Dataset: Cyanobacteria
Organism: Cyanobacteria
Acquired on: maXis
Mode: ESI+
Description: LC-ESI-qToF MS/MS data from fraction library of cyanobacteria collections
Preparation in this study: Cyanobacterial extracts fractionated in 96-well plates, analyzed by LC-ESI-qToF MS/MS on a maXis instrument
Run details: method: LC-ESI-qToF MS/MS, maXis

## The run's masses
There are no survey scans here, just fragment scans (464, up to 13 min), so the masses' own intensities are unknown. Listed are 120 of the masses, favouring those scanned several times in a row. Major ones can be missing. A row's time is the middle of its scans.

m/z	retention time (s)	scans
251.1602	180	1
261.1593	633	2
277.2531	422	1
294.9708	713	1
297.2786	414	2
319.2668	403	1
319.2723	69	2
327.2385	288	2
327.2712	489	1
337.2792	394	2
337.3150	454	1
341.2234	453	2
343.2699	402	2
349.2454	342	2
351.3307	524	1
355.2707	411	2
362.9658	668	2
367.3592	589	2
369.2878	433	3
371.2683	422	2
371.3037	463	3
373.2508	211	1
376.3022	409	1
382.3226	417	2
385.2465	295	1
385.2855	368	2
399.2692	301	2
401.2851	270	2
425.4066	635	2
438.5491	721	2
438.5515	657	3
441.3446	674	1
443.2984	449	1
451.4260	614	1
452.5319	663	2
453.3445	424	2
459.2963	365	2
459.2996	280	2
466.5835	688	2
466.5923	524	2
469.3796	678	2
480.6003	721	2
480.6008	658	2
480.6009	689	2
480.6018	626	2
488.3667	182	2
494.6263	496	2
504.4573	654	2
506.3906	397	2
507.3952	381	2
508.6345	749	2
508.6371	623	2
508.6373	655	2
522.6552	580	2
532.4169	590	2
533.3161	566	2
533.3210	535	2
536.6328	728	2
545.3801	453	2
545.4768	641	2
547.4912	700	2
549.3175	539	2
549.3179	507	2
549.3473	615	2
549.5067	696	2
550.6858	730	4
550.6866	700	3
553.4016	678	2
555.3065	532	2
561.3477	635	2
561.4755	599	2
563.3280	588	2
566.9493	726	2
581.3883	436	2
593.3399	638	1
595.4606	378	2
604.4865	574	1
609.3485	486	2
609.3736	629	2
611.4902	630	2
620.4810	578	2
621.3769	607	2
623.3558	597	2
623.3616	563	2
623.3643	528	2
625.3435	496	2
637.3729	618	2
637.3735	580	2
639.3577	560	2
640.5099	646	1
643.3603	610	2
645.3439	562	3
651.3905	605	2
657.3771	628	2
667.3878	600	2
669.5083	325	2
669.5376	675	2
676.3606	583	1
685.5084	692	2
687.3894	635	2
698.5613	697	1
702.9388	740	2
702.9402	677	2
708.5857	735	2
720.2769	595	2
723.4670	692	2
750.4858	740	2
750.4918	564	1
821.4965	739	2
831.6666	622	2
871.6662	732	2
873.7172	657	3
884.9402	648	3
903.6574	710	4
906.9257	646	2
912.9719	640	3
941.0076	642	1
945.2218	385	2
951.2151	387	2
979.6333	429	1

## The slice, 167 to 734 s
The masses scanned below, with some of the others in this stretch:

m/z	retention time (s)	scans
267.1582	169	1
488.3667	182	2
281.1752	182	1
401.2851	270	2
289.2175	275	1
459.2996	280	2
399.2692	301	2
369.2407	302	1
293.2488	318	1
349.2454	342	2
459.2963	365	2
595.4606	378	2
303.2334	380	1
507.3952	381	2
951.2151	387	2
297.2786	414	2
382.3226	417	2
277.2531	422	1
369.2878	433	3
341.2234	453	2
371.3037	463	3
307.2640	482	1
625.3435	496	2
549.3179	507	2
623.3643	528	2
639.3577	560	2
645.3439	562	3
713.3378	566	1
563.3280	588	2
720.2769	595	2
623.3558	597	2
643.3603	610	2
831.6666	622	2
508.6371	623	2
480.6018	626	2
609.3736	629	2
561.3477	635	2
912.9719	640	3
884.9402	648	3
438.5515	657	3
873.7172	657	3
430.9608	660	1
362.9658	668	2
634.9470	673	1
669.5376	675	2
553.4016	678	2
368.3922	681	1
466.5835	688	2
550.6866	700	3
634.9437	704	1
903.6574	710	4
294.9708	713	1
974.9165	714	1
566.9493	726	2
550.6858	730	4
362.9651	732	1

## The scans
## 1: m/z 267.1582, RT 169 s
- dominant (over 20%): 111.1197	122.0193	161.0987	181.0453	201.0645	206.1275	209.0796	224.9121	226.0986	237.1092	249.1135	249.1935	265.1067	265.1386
Best ion formula, uncertain: C15H23O4+. A better scan would help confirm this.

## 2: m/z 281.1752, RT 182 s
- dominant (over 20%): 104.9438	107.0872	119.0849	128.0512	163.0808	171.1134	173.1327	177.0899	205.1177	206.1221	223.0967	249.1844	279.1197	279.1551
Best ion formula, uncertain: C16H25O4+.

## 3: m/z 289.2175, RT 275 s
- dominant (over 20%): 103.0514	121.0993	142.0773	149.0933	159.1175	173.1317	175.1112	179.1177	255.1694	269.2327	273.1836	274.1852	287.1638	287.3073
Best ion formula, uncertain: C19H29O2+.

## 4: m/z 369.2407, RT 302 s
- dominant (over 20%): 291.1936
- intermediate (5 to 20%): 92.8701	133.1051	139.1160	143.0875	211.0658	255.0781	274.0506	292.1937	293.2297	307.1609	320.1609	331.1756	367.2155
Best ion formula, uncertain: C22H34NaO3+. This ion alone may not settle the call. Estimated probability 0.51.
Assigned peaks:
- 291.1936 C16H28NaO3+ (loss of C6H6)

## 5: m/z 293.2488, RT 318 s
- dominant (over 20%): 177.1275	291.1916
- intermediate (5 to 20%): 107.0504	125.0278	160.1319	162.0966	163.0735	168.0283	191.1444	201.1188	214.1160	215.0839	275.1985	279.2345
Best ion formula, uncertain: C19H33O2+. This spectrum alone may not be enough to confirm it. Much of the strong signal is not assigned to this ion.

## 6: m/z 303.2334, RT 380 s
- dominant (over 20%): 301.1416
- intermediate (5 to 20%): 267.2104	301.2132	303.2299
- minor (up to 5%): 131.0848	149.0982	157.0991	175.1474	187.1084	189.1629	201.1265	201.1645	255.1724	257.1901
Best ion formula, uncertain: C20H31O2+.

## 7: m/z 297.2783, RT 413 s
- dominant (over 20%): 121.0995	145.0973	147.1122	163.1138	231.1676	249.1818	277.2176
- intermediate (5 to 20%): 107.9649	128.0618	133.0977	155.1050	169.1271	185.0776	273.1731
Best ion formula, uncertain: C19H37O2+. A better scan would help confirm this.

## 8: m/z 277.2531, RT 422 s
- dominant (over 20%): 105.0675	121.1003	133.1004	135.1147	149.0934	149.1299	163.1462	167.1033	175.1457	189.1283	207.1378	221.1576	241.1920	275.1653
Best ion formula, uncertain: C19H33O+.

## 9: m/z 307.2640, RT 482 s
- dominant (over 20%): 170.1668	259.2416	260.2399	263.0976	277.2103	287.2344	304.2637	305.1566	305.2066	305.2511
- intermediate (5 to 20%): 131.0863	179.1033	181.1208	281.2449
Best ion formula, uncertain: C20H35O2+.

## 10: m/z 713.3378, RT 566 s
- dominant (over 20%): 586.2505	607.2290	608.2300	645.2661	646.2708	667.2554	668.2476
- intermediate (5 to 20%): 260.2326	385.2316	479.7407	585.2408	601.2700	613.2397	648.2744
Best ion formula, uncertain: C41H46N4NaO6+. This ion alone may not settle the call. Estimated probability 0.62.
Assigned peaks:
- 645.2661 C36H38N4NaO6+ (loss of C5H8)

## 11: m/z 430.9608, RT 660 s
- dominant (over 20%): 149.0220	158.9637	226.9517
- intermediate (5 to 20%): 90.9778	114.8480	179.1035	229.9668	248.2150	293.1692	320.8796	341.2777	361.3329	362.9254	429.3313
Reads as inorganic or metal-containing ion. A better scan would help confirm this. Estimated probability 0.75.

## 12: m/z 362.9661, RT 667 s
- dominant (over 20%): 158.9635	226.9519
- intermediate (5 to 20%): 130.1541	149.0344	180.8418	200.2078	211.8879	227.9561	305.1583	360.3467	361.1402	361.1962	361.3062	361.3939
Reads as inorganic or metal-containing ion. Estimated probability 0.80.

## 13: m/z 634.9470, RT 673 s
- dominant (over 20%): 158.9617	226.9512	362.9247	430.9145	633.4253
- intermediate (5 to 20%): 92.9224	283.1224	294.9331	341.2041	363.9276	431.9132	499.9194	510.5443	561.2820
Reads as inorganic or metal-containing ion. Estimated probability 0.80.

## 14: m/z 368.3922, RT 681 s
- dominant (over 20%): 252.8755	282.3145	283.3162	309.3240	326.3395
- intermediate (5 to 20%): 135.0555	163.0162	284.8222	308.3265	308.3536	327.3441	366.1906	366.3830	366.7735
Best ion formula, uncertain: C24H50NO+. A better scan would help confirm this.

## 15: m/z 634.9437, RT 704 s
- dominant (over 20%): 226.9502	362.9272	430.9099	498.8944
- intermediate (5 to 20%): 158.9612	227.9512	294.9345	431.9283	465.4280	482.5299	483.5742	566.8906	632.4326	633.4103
Reads as inorganic or metal-containing ion. Estimated probability 0.80.

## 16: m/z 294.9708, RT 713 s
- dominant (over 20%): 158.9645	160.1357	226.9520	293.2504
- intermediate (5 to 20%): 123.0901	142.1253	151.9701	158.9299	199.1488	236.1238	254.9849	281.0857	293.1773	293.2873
Reads as inorganic or metal-containing ion. Estimated probability 0.80.

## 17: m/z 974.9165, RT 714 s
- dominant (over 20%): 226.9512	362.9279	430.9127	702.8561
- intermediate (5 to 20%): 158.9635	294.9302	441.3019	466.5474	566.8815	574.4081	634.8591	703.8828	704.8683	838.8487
Best ion formula, uncertain: C62H120NO6+. Much of the strong signal is not assigned to this ion.

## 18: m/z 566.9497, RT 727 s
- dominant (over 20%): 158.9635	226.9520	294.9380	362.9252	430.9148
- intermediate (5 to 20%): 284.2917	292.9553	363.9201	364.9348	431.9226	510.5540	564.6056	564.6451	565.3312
Reads as inorganic or metal-containing ion. Estimated probability 0.80.

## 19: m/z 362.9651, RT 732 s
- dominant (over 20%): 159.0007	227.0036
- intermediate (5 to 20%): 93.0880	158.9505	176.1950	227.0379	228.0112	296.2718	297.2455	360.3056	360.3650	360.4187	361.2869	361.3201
Reads as inorganic or metal-containing ion. A better scan would help confirm this. Estimated probability 0.68.

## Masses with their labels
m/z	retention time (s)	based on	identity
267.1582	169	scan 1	tentatively C15H23O4+
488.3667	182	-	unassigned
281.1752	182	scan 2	tentatively C16H25O4+
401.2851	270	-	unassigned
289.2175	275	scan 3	tentatively C19H29O2+
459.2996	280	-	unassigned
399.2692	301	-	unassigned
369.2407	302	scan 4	tentatively C22H34NaO3+
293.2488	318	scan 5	tentatively C19H33O2+ (the spectrum may be mixed)
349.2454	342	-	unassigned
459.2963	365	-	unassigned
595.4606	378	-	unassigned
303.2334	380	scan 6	tentatively C20H31O2+
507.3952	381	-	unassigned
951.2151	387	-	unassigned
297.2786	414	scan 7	tentatively C19H37O2+
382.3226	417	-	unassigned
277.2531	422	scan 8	tentatively C19H33O+
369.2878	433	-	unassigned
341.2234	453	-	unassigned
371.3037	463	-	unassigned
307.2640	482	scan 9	tentatively C20H35O2+
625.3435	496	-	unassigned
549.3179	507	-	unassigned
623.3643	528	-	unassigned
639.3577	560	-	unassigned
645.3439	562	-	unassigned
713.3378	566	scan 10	tentatively C41H46N4NaO6+
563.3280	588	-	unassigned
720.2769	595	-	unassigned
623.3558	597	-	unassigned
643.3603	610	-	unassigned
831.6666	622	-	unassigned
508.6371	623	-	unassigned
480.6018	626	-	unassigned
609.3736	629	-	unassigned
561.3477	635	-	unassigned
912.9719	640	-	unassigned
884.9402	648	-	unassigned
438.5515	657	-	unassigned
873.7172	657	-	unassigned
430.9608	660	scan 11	probably an inorganic or metal-containing ion
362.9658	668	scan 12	probably an inorganic or metal-containing ion
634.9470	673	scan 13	probably an inorganic or metal-containing ion
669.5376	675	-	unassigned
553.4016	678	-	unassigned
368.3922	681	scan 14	tentatively C24H50NO+
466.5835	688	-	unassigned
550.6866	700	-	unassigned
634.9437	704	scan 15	probably an inorganic or metal-containing ion
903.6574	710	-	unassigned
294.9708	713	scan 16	probably an inorganic or metal-containing ion
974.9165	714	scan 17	tentatively C62H120NO6+ (the spectrum may be mixed)
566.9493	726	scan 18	probably an inorganic or metal-containing ion
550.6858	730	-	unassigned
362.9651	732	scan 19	probably an inorganic or metal-containing ion